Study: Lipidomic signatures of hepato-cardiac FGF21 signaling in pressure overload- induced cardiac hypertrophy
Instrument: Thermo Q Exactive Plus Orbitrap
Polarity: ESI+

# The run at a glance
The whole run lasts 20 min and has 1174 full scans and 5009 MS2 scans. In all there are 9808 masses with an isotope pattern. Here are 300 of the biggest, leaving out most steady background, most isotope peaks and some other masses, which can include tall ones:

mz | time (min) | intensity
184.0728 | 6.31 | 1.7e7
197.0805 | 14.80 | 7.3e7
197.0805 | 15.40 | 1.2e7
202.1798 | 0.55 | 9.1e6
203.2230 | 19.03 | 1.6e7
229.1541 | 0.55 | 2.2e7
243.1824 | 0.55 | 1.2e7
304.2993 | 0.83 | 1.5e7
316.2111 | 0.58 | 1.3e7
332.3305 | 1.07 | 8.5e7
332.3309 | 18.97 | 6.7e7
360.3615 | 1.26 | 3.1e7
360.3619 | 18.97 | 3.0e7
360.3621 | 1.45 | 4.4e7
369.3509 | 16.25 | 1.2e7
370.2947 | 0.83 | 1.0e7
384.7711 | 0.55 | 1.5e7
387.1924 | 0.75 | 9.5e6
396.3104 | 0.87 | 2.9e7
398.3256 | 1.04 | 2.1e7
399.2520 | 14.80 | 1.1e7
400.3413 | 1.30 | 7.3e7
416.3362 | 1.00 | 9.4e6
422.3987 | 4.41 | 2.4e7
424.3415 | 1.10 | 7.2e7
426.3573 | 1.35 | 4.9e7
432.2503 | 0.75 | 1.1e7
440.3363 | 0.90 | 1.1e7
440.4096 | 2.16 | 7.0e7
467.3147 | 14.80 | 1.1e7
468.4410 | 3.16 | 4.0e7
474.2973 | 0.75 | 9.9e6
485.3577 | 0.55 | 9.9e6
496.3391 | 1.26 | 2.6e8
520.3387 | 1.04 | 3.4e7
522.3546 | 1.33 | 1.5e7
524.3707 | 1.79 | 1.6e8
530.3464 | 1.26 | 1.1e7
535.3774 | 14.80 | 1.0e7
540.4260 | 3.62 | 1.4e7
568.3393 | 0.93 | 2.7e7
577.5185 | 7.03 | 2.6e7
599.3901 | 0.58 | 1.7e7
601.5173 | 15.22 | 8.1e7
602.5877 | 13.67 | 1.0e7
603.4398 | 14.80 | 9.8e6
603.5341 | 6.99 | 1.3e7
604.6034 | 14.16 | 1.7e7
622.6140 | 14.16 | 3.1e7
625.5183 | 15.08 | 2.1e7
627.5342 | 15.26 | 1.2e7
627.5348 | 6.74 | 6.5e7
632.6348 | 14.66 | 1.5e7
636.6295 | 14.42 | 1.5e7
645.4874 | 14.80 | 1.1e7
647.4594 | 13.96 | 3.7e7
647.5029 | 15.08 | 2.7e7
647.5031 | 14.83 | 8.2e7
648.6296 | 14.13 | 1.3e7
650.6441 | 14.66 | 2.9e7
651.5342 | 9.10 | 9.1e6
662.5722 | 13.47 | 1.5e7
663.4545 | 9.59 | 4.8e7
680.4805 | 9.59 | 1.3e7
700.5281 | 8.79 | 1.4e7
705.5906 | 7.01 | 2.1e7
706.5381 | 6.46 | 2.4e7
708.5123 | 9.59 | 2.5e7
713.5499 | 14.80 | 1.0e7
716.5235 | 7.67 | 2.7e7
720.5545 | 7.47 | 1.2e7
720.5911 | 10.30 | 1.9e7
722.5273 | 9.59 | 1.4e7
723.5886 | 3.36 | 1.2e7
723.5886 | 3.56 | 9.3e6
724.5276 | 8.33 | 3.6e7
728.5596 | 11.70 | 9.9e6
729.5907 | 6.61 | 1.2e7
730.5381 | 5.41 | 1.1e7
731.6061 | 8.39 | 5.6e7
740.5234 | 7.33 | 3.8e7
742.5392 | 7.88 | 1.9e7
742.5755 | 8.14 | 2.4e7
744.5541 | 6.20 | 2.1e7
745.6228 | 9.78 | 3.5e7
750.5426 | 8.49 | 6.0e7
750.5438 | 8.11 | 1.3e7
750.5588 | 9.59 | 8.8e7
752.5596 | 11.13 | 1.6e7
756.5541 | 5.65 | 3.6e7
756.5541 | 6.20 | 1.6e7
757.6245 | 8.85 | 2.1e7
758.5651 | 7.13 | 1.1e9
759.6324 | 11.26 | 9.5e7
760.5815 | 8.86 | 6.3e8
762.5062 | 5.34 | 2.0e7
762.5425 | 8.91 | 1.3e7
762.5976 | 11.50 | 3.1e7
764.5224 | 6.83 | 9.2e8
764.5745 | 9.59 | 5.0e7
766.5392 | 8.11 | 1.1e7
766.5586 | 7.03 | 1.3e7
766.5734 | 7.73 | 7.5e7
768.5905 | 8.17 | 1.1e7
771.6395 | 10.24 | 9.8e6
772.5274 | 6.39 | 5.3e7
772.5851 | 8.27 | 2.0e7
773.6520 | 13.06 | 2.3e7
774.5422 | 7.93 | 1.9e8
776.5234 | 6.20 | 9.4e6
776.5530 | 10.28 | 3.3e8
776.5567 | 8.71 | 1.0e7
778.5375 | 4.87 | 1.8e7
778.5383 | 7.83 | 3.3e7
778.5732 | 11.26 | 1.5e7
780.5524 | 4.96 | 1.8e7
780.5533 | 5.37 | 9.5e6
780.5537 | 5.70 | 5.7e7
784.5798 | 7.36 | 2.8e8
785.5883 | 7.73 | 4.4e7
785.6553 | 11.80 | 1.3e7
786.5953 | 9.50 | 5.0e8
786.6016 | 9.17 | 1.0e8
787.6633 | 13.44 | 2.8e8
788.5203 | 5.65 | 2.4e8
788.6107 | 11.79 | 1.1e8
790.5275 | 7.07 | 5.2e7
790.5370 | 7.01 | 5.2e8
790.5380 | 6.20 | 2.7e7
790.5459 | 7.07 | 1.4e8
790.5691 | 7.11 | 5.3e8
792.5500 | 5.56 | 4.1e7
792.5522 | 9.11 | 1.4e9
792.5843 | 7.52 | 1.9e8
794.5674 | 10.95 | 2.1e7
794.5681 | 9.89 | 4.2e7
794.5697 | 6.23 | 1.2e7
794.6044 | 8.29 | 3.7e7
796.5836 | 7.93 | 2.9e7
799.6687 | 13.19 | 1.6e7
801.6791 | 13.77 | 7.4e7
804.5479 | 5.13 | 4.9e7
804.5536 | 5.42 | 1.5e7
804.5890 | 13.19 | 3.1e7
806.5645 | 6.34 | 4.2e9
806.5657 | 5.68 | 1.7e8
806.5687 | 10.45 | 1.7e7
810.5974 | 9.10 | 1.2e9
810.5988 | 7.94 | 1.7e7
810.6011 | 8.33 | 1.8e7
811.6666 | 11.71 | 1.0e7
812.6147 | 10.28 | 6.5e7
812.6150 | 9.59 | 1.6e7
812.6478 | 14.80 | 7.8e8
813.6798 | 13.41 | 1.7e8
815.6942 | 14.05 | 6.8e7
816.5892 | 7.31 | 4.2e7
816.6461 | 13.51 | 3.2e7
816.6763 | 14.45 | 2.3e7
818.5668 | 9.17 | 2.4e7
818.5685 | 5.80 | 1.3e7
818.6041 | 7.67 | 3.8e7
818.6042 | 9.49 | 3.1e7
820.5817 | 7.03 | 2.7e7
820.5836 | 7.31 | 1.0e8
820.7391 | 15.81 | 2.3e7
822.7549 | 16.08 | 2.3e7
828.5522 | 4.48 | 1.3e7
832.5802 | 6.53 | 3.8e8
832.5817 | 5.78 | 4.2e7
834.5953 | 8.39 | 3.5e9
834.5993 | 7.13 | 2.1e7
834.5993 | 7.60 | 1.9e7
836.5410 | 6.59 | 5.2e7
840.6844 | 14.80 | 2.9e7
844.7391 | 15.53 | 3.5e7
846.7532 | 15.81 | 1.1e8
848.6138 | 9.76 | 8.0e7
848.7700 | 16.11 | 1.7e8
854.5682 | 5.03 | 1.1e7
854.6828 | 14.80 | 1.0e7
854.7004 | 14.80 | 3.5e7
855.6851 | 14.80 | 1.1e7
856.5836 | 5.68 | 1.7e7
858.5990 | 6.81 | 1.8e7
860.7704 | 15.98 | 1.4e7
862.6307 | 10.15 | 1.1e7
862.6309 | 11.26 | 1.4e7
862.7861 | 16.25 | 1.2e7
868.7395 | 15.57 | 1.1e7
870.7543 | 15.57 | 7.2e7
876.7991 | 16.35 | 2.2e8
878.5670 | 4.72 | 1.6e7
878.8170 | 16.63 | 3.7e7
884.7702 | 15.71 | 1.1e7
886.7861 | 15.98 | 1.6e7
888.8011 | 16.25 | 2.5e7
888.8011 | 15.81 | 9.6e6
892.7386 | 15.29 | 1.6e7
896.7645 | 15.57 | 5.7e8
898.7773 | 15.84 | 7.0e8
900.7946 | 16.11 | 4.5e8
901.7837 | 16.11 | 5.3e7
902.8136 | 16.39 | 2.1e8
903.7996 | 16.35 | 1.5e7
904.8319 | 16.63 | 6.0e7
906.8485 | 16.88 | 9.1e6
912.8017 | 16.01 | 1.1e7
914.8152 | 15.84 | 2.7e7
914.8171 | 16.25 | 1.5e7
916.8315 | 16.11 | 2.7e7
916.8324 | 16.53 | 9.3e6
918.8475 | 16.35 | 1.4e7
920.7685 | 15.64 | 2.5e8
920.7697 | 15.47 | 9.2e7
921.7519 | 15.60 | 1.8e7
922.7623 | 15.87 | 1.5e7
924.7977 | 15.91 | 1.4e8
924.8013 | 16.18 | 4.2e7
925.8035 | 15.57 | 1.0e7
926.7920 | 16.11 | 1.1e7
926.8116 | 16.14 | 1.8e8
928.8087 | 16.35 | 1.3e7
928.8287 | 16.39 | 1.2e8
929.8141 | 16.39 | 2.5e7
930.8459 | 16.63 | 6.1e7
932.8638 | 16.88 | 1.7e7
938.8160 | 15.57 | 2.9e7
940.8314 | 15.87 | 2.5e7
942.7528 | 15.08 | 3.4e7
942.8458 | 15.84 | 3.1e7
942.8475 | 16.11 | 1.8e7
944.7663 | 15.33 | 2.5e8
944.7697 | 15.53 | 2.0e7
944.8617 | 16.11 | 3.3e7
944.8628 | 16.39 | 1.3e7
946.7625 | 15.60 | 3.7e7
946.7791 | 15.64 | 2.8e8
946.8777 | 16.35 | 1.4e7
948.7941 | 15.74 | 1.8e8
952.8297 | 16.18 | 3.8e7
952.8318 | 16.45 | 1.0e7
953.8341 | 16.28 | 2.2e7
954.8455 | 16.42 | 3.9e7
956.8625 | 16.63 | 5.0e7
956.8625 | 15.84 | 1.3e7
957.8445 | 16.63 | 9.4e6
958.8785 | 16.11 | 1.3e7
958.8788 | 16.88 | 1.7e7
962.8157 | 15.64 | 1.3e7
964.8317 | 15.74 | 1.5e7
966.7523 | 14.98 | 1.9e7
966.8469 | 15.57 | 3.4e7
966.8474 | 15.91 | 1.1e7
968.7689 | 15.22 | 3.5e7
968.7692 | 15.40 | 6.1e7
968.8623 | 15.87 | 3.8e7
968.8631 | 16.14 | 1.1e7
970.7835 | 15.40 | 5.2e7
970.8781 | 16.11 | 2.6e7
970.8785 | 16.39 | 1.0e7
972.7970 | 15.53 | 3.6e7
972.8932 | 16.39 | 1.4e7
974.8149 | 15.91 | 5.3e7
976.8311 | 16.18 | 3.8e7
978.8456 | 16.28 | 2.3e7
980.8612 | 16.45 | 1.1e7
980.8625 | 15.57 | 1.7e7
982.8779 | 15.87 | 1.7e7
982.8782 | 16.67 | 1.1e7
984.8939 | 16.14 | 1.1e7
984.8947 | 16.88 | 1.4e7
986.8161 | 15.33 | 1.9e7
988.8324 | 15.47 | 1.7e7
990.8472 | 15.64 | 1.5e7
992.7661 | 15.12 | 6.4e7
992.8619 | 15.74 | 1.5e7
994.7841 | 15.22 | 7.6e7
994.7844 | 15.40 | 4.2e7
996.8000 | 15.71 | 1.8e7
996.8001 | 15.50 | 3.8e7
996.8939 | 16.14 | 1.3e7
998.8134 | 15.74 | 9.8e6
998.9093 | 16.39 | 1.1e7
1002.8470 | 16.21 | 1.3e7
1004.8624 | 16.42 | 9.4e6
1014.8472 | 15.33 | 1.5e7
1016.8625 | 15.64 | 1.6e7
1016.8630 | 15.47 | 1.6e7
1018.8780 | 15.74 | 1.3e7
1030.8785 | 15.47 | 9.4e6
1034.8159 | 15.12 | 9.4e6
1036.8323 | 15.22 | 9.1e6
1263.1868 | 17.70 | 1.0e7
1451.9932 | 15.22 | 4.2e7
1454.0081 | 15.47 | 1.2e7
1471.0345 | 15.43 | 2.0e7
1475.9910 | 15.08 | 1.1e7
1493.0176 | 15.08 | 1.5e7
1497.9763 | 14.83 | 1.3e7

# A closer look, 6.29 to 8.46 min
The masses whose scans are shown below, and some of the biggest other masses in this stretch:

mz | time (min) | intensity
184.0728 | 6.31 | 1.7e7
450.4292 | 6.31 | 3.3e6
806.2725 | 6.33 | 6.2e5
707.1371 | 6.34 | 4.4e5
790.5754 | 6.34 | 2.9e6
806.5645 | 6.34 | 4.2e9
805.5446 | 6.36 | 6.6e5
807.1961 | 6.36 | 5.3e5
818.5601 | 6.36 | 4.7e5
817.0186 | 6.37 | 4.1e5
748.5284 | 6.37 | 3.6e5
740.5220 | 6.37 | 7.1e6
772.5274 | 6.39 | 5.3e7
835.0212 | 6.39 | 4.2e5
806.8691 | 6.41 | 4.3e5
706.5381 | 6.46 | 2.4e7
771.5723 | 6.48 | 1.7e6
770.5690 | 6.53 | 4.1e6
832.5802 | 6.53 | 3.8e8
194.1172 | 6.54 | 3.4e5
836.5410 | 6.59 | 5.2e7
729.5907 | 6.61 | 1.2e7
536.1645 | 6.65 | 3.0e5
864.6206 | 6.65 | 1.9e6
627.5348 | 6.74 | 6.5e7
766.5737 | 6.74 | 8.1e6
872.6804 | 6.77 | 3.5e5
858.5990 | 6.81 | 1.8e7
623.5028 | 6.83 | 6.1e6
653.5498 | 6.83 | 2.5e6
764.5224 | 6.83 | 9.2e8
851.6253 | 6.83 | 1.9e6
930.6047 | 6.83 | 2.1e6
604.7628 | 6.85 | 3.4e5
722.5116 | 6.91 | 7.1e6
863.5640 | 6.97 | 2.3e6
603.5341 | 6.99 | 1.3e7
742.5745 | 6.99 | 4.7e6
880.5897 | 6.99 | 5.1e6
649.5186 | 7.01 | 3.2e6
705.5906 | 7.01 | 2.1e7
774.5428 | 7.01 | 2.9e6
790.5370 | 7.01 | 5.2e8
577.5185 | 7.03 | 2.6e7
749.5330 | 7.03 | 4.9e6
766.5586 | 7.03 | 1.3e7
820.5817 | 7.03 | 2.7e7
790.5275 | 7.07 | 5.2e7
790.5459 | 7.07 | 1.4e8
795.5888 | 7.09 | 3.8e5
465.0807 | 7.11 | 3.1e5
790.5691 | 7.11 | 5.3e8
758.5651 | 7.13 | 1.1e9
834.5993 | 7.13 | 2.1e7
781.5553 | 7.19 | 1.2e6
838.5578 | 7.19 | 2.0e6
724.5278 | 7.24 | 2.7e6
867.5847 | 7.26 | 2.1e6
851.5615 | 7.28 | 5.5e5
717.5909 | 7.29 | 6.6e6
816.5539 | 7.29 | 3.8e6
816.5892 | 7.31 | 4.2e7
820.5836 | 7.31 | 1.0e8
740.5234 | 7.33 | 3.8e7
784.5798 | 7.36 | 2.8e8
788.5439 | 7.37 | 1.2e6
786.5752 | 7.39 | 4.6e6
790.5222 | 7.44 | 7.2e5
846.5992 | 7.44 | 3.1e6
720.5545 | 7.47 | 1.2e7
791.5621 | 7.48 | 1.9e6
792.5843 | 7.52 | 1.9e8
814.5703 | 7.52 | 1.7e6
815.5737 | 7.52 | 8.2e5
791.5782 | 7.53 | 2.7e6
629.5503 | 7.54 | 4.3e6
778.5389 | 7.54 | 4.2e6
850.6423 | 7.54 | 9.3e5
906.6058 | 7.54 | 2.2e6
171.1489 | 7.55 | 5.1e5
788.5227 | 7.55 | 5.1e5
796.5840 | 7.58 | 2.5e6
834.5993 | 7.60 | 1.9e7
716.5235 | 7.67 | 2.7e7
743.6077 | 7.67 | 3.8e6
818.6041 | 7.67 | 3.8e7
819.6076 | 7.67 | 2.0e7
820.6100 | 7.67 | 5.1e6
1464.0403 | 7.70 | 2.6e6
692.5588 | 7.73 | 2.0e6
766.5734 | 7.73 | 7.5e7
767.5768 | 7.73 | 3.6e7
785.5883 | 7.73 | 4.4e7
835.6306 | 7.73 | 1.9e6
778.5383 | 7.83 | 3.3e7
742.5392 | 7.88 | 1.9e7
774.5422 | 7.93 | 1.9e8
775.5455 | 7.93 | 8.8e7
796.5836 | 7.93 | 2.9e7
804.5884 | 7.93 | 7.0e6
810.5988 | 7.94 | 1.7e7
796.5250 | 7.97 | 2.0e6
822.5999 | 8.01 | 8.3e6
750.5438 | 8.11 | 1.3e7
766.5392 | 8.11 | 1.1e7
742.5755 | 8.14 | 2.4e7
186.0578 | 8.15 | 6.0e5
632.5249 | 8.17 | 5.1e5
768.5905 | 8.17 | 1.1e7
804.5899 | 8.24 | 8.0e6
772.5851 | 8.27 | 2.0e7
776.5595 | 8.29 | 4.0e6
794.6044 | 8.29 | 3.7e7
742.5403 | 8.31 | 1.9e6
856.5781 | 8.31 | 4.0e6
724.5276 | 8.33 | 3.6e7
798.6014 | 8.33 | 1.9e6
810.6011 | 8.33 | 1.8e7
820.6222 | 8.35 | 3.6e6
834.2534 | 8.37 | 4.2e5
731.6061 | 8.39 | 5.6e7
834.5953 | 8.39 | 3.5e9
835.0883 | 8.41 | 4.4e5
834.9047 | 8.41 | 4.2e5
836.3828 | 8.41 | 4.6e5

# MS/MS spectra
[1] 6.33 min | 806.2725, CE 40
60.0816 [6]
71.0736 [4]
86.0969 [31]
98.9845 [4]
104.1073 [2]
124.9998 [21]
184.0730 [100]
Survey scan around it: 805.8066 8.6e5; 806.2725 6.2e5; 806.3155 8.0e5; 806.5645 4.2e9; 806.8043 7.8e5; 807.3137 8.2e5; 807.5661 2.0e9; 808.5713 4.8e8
Low-mass fragments fit 86.0969 C5H12N+, 60.0816 C3H10N+. The spectrum may be mixed.

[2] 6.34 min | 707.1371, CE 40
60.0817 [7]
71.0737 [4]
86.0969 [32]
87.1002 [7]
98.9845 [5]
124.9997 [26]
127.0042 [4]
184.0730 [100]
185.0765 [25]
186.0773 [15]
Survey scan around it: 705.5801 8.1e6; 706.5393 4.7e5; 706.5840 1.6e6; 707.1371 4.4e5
Low-mass fragments fit 86.0969 C5H12N+, 60.0817 C3H10N+.

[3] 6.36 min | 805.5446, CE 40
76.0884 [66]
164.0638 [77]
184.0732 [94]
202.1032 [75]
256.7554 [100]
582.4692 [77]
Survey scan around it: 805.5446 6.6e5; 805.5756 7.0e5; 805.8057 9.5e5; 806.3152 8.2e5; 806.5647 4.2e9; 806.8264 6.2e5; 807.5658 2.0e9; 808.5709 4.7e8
Tentative composition C45H78N2O8P+. Another ion of the same compound would help confirm this. Estimated probability 0.61. The spectrum may be mixed.
Peak assignments:
  184.0732 C5H15NO4P+

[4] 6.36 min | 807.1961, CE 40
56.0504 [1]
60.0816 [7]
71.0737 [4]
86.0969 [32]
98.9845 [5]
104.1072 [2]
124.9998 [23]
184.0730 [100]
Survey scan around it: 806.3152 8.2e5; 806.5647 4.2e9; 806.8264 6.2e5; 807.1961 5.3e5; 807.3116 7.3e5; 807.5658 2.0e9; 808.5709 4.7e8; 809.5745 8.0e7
Low-mass fragments fit 86.0969 C5H12N+, 60.0816 C3H10N+. The spectrum may be mixed.

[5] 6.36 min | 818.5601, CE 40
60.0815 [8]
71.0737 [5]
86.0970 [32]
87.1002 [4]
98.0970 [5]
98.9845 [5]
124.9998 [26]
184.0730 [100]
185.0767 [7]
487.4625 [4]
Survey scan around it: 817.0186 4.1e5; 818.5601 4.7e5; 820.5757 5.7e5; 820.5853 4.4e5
Low-mass fragments fit 86.0970 C5H12N+, 60.0815 C3H10N+.

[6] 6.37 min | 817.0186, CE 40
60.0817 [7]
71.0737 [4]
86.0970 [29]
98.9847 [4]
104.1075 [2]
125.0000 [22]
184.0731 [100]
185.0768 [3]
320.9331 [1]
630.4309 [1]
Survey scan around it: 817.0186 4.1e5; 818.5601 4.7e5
Low-mass fragments fit 86.0970 C5H12N+, 60.0817 C3H10N+.

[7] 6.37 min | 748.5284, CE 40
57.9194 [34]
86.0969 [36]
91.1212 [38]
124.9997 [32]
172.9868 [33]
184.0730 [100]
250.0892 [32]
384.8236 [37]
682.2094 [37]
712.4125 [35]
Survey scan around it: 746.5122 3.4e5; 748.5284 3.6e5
Tentative composition C43H75NO7P+.

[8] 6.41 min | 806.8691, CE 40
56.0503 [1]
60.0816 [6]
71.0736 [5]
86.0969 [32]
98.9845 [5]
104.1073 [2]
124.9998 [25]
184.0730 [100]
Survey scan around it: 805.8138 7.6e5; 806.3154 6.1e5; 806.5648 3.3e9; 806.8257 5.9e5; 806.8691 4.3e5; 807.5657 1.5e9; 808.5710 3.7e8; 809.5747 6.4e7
Low-mass fragments fit 86.0969 C5H12N+, 60.0816 C3H10N+. The spectrum may be mixed.

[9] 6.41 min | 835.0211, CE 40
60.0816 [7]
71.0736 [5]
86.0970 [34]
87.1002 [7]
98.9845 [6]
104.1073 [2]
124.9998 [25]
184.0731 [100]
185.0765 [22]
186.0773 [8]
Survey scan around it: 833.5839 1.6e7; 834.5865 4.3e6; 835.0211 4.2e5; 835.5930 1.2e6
Low-mass fragments fit 86.0970 C5H12N+, 60.0816 C3H10N+. The spectrum may be mixed.

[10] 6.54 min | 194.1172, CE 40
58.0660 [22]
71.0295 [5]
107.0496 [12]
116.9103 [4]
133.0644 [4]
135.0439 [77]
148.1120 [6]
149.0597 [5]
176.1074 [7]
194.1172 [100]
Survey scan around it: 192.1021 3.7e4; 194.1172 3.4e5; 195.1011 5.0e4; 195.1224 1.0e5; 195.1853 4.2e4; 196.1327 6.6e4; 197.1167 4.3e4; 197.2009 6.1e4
[M]+ of C11H16NO2; best candidate, uncertain: (4-carboxyphenyl)methyl-trimethylazanium, C[N+](C)(C)Cc1ccc(C(=O)O)cc1. Estimated probability 0.56.
Structure candidates for C11H16NO2 [M]+, most likely first:
  (4-carboxyphenyl)methyl-trimethylazanium, C[N+](C)(C)Cc1ccc(C(=O)O)cc1: 0.56
  (3-carboxyphenyl)methyl-trimethylazanium, C[N+](C)(C)Cc1cccc(C(=O)O)c1: 0.06
  not listed: 0.38
Peak assignments:
  194.1172 C11H16NO2+ precursor
  176.1074 C11H14NO+ (H2O lost)
  149.0597 C9H9O2+ (C2H7N lost)
  148.1120 C10H14N+ (CH2O2 lost)
  135.0439 C8H7O2+ (C3H9N lost)
  133.0644 C9H9O+ (C2H7NO lost)
  107.0496 C7H7O+ (C4H9NO lost)
  58.0660 C3H8N+ (C8H8O2 lost)

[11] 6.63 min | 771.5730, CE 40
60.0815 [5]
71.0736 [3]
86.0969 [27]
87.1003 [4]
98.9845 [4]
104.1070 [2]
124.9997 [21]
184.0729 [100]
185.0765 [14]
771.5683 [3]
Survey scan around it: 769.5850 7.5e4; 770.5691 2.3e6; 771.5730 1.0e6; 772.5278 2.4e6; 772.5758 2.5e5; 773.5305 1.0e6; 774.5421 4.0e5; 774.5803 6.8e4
Tentative composition C43H81NO8P+.

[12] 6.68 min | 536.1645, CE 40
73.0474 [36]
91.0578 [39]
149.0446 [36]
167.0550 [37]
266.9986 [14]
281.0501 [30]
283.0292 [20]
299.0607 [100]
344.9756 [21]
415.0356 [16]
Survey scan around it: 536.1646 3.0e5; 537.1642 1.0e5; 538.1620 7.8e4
Unassigned.

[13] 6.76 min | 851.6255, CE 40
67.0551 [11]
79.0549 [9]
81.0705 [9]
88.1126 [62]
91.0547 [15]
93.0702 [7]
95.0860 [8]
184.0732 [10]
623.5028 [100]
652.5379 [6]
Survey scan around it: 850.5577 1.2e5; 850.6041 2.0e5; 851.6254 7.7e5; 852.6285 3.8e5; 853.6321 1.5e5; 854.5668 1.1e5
A weak lead: PC 40:6, C48H84NO8P, [M+NH4]+. Another ion of the same compound would help confirm this. Estimated probability 0.55.
Peak assignments:
  184.0732 C5H15NO4P+
  95.0860 C7H11+
  93.0702 C7H9+
  91.0547 C7H7+
  88.1126 C5H14N+
  81.0705 C6H9+
  79.0549 C6H7+
  67.0551 C5H7+

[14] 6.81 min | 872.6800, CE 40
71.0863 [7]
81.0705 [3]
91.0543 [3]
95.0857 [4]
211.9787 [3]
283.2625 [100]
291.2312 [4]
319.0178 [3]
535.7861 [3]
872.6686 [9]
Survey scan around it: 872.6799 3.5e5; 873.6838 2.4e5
[M+NH4]+ of C49H90O11; probably CCCCCCCCCCCCCCCC(=O)OCCOCCOCCOCCOCCOCCOCCOCCOCCOc1ccc(CCCCCCCCC)cc1 or a near isomer. Estimated probability 0.73.
Peak assignments:
  291.2312 C19H31O2+
  283.2625 C18H35O2+
  71.0863 C5H11+

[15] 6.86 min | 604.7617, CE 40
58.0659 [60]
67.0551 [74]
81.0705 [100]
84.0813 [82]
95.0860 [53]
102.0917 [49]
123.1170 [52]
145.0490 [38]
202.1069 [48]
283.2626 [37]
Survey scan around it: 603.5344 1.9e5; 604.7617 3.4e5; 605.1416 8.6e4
Low-mass fragments fit 123.1170 C9H15+, 95.0860 C7H11+, 84.0813 C5H10N+, 81.0705 C6H9+, 67.0551 C5H7+, 58.0659 C3H8N+. Commonly read as 84.0813 (lysine or pipecolate immonium), though other structures fit.

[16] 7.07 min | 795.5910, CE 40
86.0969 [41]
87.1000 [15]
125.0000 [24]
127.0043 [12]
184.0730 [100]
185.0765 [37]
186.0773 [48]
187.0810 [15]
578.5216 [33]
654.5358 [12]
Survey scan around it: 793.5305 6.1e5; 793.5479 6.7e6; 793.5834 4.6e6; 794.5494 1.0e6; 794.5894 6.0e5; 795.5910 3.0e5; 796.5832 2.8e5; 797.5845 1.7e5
Low-mass fragments fit 86.0969 C5H12N+.

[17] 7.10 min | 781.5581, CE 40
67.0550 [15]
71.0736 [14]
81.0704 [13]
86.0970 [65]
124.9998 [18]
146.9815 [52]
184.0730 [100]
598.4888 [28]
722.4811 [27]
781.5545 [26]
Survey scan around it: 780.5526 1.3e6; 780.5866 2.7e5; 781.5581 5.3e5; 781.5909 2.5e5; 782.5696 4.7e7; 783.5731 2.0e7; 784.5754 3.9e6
Low-mass fragments fit 86.0970 C5H12N+, 81.0704 C6H9+, 67.0550 C5H7+.

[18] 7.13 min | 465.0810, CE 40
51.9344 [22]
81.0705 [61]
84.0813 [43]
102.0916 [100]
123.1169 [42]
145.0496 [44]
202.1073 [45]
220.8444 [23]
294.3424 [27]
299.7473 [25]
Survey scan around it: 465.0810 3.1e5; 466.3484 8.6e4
Low-mass fragments fit 123.1169 C9H15+, 84.0813 C5H10N+, 81.0705 C6H9+. Commonly read as 84.0813 (lysine or pipecolate immonium), though other structures fit.

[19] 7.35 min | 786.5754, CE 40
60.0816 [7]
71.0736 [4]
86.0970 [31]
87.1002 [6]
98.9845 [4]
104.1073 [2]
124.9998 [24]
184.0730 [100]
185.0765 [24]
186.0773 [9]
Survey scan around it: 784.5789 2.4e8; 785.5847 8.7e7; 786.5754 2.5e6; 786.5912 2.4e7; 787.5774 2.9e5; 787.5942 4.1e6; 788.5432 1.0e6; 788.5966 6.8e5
Low-mass fragments fit 86.0970 C5H12N+, 60.0816 C3H10N+. The spectrum may be mixed.

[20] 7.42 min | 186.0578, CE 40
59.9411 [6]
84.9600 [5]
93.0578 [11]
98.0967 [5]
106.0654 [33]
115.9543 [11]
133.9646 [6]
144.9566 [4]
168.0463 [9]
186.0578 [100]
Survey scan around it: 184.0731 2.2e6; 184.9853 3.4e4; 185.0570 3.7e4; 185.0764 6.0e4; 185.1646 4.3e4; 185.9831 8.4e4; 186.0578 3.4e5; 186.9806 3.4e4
Tentative composition C8H12NO2S+. This spectrum alone may not be enough to confirm it. Estimated probability 0.57.
Peak assignments:
  186.0578 C8H12NO2S+ precursor
  106.0654 C7H8N+ (CH4O2S lost)
  98.0967 C6H12N+ (C2O2S lost)
  93.0578 C6H7N+•

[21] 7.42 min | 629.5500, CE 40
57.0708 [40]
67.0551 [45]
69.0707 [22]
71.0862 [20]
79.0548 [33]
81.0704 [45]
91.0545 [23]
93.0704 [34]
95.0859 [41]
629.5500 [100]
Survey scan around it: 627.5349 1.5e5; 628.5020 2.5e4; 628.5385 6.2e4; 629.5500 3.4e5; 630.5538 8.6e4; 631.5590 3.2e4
Tentative composition C41H73O4+. Estimated probability 0.74.
Peak assignments:
  629.5500 C41H73O4+ precursor
  95.0859 C7H11+
  93.0704 C7H9+
  91.0545 C7H7+
  81.0704 C6H9+
  79.0548 C6H7+
  71.0862 C5H11+
  69.0707 C5H9+
  67.0551 C5H7+
  57.0708 C4H9+

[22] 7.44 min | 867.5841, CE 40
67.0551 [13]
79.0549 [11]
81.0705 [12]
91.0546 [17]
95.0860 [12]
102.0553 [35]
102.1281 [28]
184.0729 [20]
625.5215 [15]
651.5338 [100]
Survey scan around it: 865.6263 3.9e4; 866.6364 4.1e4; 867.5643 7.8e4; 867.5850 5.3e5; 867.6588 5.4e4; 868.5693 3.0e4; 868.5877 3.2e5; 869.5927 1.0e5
Low-mass fragments fit 102.1281 C6H16N+, 102.0553 C4H8NO2+, 95.0860 C7H11+, 91.0546 C7H7+, 81.0705 C6H9+, 79.0549 C6H7+, 67.0551 C5H7+. Commonly read as 91.0546 (benzyl or tropylium), though other structures fit.

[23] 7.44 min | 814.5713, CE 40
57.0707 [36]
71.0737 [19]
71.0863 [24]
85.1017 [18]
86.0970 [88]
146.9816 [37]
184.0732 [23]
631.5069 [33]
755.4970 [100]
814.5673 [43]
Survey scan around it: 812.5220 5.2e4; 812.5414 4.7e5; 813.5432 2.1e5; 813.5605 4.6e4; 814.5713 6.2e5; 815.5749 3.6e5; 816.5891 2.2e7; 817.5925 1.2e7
Probably PC O-38:6, C46H82NO7P, as [M+Na]+. Estimated probability 0.72.
Peak assignments:
  814.5673 C46H82NNaO7P+ precursor
  755.4970 C43H73NaO7P+ (C3H9N lost)
  146.9816 C2H5NaO4P+
  86.0970 C5H12N+
  85.1017 C6H13+
  71.0863 C5H11+
  57.0707 C4H9+

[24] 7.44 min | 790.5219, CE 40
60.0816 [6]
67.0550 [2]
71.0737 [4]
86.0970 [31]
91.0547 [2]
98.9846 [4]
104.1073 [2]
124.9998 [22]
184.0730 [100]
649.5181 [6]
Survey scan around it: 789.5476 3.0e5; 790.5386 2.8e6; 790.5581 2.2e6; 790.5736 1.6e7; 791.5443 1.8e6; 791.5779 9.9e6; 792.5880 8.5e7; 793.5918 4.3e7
Tentative composition C41H77NO11P+. Estimated probability 0.80. The spectrum may be mixed.
Peak assignments:
  649.5181 C36H74O7P+ (C5H3NO4 lost)
  184.0730 C5H15NO4P+
  124.9998 C2H6O4P+
  98.9846 H4O4P+
  86.0970 C5H12N+
  60.0816 C3H10N+

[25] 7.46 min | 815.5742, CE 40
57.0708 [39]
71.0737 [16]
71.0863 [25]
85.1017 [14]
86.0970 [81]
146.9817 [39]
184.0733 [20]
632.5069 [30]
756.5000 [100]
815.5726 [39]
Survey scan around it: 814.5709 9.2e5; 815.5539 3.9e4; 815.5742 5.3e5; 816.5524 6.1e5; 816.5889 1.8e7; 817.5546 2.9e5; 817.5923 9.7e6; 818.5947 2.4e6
A weak lead: PC O-38:6, C46H82NO7P, [M+Na]+. The selected precursor is its M+1 isotope peak. Estimated probability 0.67.

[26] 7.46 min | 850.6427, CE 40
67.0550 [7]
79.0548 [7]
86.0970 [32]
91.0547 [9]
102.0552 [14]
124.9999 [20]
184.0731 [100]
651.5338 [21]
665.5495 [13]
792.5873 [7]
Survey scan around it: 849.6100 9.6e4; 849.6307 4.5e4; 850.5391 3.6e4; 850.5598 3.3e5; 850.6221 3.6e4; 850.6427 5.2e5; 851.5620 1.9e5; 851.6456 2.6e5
Low-mass fragments fit 102.0552 C4H8NO2+, 91.0547 C7H7+, 86.0970 C5H12N+, 79.0548 C6H7+, 67.0550 C5H7+.

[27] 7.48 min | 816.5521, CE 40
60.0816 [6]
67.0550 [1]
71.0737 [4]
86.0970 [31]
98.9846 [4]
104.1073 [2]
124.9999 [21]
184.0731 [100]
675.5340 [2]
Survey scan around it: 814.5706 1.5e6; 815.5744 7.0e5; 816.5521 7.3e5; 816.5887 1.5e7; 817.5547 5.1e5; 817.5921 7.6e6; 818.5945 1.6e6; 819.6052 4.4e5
Low-mass fragments fit 86.0970 C5H12N+, 60.0816 C3H10N+. The spectrum may be mixed.

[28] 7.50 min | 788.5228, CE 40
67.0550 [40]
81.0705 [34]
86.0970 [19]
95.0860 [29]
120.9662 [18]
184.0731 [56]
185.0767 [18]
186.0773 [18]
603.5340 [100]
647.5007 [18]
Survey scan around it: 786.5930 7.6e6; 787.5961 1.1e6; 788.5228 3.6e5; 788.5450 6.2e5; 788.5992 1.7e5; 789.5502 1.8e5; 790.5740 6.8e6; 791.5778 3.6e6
Tentative composition C43H76NNaO8P+. Another ion of the same compound would help confirm this. Estimated probability 0.77. The spectrum may be mixed.
Peak assignments:
  95.0860 C7H11+
  86.0970 C5H12N+
  81.0705 C6H9+
  67.0550 C5H7+

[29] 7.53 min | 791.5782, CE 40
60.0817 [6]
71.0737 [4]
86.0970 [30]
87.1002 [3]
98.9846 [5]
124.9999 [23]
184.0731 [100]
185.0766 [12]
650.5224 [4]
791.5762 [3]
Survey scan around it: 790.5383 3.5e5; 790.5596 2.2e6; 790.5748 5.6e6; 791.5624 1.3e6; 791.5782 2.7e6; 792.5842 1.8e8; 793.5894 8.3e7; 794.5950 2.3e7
Probably PC O-38:7, C46H80NO7P, as [M+H]+. The selected precursor is its M+1 isotope peak. Estimated probability 0.87.

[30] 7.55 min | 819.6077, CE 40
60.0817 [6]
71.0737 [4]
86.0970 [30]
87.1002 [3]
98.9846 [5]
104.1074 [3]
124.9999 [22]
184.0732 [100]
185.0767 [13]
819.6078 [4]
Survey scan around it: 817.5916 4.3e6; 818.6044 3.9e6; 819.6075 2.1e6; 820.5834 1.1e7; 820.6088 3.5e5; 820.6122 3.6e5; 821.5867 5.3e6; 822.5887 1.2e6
Probably PC O-40:7, C48H84NO7P, as [M+H]+. The selected precursor is its M+1 isotope peak. Estimated probability 0.83.

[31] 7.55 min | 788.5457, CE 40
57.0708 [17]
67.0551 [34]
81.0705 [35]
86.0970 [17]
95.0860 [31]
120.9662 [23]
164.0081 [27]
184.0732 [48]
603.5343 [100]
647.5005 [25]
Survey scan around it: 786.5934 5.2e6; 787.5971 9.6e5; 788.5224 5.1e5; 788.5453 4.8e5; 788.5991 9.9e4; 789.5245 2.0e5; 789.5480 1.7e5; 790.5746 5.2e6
Likely formula C42H78NO10P ([M+H]+, ion C42H79NO10P+). Estimated probability 0.95. The spectrum may be mixed.
Peak assignments:
  647.5005 C36H72O7P+ (C6H7NO3 lost)
  603.5343 C39H71O4+ (C3H8NO6P lost)
  184.0732 C5H15NO4P+
  95.0860 C7H11+
  86.0970 C5H12N+
  81.0705 C6H9+
  67.0551 C5H7+
  57.0708 C4H9+

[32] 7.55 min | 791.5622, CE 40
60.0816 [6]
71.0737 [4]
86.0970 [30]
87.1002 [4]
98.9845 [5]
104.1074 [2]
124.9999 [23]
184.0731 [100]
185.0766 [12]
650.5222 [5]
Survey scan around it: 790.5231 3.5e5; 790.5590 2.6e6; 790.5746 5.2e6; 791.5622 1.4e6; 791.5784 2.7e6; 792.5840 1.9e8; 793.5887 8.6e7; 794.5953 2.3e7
Low-mass fragments fit 86.0970 C5H12N+, 60.0816 C3H10N+. The spectrum may be mixed.

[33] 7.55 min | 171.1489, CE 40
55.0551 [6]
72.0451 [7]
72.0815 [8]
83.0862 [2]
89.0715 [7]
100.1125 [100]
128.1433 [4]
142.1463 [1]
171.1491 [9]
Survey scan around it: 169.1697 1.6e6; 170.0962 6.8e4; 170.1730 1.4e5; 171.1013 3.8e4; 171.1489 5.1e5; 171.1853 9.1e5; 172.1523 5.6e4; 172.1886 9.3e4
Likely formula C9H18N2O ([M+H]+, ion C9H19N2O+). Estimated probability 0.87. The spectrum may be mixed.
Structure candidates for C9H18N2O [M+H]+, most likely first:
  2-amino-N-cyclohexylpropanamide, CC(N)C(=O)NC1CCCCC1: 0.21
  not listed: 0.79
Peak assignments:
  171.1491 C9H19N2O+ precursor
  128.1433 C8H18N+ (HNCO lost)
  100.1125 C6H14N+ (C3H5NO lost)
  89.0715 C3H9N2O+ (C6H10 lost)
  72.0815 C4H10N+ (C5H9NO lost)
  72.0451 C3H6NO+ (C6H13N lost)
  55.0551 C4H7+ (C5H12N2O lost)

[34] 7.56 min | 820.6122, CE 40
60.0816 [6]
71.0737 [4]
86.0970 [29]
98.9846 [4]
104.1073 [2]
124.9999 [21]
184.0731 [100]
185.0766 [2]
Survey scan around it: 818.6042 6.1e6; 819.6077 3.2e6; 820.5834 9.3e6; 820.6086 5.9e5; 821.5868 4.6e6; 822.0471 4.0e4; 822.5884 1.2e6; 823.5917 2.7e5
Probably PC O-40:7, C48H84NO7P, as [M+H]+. The selected precursor is its M+2 isotope peak. Estimated probability 0.72. The spectrum may be mixed.

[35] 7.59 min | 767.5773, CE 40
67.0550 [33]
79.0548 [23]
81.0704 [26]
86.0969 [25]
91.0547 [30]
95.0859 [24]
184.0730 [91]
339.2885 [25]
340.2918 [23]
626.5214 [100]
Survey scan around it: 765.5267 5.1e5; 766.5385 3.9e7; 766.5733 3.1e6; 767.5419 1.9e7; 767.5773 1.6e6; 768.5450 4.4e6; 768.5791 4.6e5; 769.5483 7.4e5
Tentative composition C44H81NO7P+. The selected precursor is its M+1 isotope peak. Estimated probability 0.88. The spectrum may be mixed.

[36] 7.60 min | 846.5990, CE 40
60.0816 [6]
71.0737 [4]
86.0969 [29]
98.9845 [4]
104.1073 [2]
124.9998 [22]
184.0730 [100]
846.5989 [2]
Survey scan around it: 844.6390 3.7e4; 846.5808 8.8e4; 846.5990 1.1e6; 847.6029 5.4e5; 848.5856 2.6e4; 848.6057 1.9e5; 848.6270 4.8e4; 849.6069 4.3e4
Tentative composition C49H85NO8P+. Estimated probability 0.82.
Peak assignments:
  846.5989 C49H85NO8P+ precursor
  184.0730 C5H15NO4P+
  124.9998 C2H6O4P+
  98.9845 H4O4P+
  86.0969 C5H12N+
  60.0816 C3H10N+

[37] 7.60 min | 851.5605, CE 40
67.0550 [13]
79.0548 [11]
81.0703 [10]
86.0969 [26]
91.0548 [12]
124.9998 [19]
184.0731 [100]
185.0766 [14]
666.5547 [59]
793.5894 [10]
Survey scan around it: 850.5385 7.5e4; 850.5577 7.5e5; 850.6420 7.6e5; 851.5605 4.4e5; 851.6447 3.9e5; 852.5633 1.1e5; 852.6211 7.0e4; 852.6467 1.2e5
Probably PS 41:6, C47H80NO10P, as [M+H]+. The selected precursor is its M+1 isotope peak. Estimated probability 0.90. The spectrum may be mixed.

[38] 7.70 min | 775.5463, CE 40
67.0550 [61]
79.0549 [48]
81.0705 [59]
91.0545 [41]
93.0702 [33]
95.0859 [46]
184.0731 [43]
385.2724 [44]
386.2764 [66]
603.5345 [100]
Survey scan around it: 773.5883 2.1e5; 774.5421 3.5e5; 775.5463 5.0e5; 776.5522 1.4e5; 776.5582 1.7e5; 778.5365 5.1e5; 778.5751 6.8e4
Low-mass fragments fit 95.0859 C7H11+, 93.0702 C7H9+, 91.0545 C7H7+, 81.0705 C6H9+, 79.0549 C6H7+, 67.0550 C5H7+. Commonly read as 91.0545 (benzyl or tropylium), though other structures fit.

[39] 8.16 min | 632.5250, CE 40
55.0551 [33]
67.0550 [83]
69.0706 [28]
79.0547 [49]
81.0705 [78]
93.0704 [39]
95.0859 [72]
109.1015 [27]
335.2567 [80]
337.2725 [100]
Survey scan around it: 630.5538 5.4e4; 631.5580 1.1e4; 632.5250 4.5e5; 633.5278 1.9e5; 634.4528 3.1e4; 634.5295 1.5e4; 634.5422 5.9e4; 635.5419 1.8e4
The ion is C39H70NO5+. Estimated probability 1.00.
Peak assignments:
  109.1015 C8H13+
  95.0859 C7H11+
  93.0704 C7H9+
  81.0705 C6H9+
  79.0547 C6H7+
  69.0706 C5H9+
  67.0550 C5H7+
  55.0551 C4H7+

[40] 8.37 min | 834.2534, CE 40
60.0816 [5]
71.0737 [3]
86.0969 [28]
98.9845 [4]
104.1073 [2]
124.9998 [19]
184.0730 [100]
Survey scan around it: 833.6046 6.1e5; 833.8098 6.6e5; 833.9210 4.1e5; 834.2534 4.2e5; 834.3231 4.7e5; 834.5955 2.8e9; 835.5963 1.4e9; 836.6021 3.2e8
Low-mass fragments fit 86.0969 C5H12N+, 60.0816 C3H10N+. The spectrum may be mixed.

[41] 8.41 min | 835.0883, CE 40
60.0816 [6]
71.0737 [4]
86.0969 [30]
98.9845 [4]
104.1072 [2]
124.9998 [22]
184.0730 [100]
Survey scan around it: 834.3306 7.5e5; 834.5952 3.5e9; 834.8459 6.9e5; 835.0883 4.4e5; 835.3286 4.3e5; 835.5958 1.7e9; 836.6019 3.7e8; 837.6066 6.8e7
Low-mass fragments fit 86.0969 C5H12N+, 60.0816 C3H10N+. The spectrum may be mixed.

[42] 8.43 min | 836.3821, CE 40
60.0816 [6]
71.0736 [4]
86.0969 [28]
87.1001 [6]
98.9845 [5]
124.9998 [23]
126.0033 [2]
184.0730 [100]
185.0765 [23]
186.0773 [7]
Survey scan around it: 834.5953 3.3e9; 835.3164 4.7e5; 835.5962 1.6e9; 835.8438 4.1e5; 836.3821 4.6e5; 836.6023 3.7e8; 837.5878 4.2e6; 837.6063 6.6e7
Low-mass fragments fit 86.0969 C5H12N+, 60.0816 C3H10N+. The spectrum may be mixed.

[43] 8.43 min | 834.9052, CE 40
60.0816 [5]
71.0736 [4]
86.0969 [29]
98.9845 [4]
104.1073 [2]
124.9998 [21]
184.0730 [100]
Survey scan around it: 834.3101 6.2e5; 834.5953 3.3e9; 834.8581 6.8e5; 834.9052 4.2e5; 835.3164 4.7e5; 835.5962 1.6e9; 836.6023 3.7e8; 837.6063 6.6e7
Low-mass fragments fit 86.0969 C5H12N+, 60.0816 C3H10N+. The spectrum may be mixed.

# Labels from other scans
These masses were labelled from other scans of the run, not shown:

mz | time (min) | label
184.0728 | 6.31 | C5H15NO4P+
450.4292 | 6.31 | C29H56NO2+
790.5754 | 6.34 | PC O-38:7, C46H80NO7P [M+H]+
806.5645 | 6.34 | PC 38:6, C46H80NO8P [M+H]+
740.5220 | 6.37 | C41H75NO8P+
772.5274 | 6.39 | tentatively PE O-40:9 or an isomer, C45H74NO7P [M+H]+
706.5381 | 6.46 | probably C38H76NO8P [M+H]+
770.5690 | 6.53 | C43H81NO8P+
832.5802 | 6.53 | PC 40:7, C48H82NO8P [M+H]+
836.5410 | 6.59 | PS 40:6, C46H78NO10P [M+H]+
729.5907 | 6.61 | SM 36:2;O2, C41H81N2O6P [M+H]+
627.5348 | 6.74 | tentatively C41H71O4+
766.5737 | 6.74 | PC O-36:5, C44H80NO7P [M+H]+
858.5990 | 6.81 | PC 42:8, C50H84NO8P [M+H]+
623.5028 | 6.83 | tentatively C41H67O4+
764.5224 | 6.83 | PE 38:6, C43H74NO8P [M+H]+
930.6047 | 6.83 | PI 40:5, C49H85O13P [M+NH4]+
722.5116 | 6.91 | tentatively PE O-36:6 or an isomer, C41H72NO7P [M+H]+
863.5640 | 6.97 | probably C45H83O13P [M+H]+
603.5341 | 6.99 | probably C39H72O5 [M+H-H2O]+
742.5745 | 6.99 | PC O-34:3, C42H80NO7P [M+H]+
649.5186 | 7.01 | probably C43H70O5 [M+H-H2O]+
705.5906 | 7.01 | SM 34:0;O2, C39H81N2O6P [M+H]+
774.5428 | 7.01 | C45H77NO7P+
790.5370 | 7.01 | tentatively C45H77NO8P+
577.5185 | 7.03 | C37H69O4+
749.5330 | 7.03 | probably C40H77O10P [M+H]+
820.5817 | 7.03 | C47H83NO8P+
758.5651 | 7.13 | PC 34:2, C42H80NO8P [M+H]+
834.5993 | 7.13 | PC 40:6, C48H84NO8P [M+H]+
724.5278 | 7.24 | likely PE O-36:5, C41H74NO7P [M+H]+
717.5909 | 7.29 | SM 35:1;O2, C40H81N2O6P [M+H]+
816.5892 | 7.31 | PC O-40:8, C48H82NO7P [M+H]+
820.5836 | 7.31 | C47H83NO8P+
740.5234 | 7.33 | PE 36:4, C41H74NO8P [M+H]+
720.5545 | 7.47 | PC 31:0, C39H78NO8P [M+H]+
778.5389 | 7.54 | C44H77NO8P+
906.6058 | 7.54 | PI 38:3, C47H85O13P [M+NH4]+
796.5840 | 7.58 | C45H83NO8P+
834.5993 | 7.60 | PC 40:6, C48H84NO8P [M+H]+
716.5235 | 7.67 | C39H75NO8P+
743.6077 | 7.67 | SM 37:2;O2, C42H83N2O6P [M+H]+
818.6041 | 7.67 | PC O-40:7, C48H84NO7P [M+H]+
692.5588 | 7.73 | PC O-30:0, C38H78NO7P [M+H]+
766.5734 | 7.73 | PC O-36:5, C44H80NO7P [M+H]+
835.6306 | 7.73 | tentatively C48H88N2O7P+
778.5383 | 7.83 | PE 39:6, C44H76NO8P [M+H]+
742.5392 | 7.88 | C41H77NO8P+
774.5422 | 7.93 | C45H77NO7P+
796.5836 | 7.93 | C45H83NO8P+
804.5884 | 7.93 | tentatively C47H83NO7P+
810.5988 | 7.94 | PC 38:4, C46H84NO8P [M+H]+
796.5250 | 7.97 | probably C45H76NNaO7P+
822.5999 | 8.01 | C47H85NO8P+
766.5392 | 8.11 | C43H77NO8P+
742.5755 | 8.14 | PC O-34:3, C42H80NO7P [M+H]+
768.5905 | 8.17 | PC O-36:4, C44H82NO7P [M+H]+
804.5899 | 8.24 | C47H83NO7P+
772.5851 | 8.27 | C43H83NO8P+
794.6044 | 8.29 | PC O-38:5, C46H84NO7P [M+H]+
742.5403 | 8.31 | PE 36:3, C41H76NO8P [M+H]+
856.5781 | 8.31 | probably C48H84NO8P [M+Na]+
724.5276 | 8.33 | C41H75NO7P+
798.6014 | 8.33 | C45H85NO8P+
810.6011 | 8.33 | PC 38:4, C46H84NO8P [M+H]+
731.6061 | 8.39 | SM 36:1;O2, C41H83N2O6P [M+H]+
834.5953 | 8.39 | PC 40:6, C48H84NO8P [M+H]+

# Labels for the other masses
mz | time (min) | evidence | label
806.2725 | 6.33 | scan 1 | unknown
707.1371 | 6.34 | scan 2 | unknown
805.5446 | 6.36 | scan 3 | tentatively C45H78N2O8P+ (the spectrum may be mixed)
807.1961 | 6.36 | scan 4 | unknown
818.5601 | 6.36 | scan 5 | unknown
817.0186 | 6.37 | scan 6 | unknown
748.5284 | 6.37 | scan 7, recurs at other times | tentatively C43H75NO7P+ (perhaps background, or a peak's tail)
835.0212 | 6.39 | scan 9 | unknown
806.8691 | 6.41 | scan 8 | unknown
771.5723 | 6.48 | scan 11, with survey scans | probably an isotope peak of 770.5690
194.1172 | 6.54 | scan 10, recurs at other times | tentatively (4-carboxyphenyl)methyl-trimethylazanium, C11H16NO2 [M]+, usually a lab contaminant (perhaps background, or a peak's tail)
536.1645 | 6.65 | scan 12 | unknown
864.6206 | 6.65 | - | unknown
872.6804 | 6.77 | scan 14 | likely CCCCCCCCCCCCCCCC(=O)OCCOCCOCCOCCOCCOCCOCCOCCOCCOc1ccc(CCCCCCCCC)cc1 or an isomer, C49H90O11 [M+NH4]+, usually a lab contaminant
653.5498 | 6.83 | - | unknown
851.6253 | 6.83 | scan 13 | tentatively PC 40:6, C48H84NO8P [M+NH4]+
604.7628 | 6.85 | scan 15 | unknown
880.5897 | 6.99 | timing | probably [M+NH4]+ of the molecule that gives 863.5640 (C45H83O13P)
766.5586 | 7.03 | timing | probably [M+NH4]+ of the molecule that gives 749.5330 (C40H77O10P)
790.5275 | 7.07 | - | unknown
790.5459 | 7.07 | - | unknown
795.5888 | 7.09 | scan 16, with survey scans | probably an isotope peak of 790.5691
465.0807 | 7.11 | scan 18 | unknown
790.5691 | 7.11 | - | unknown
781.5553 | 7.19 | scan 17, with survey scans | probably an isotope peak of 780.5512
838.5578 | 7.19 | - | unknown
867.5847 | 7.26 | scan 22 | unknown
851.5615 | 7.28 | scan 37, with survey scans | probably an isotope peak of 850.5578
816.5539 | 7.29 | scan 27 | unknown
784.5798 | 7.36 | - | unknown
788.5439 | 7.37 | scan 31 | probably C42H78NO10P [M+H]+ (the spectrum may be mixed)
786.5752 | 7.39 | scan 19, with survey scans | probably an isotope peak of 784.5798
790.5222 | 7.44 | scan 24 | tentatively C41H77NO11P+ (the spectrum may be mixed)
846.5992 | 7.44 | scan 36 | tentatively C49H85NO8P+
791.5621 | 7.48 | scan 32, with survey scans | probably an isotope peak of 790.5585
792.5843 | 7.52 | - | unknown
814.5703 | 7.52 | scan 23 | likely PC O-38:6, C46H82NO7P [M+Na]+
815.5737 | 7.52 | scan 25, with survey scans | probably an isotope peak of 814.5703
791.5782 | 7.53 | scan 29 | perhaps an isotope peak of C46H81NO7P+
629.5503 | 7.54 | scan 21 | tentatively C41H73O4+
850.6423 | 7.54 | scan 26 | unknown
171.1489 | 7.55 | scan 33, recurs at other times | probably C9H18N2O [M+H]+ (the spectrum may be mixed) (perhaps background, or a peak's tail)
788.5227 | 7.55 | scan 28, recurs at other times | tentatively C43H76NNaO8P+ (the spectrum may be mixed) (perhaps background, or a peak's tail)
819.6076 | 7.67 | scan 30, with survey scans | probably an isotope peak of 818.6041
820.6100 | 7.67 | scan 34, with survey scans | probably an isotope peak of 818.6041
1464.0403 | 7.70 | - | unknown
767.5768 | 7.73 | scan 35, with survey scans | probably an isotope peak of 766.5734
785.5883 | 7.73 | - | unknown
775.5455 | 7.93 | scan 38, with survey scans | probably an isotope peak of 774.5422
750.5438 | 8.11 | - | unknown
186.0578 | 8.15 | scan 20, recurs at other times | tentatively C8H12NO2S+ (perhaps background, or a peak's tail)
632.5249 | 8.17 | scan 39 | C39H70NO5+
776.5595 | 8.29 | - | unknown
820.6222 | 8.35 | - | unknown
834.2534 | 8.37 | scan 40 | unknown
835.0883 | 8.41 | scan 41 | unknown
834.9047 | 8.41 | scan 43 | unknown
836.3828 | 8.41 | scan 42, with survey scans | probably an isotope peak of 835.3857

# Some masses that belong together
- At 6.97 min, 2 masses probably come from one molecule, C45H83O13P: 863.5640 [M+H]+ and 880.5897 [M+NH4]+.
- At 7.03 min, 2 masses probably come from one molecule, C40H77O10P: 749.5330 [M+H]+ and 766.5586 [M+NH4]+.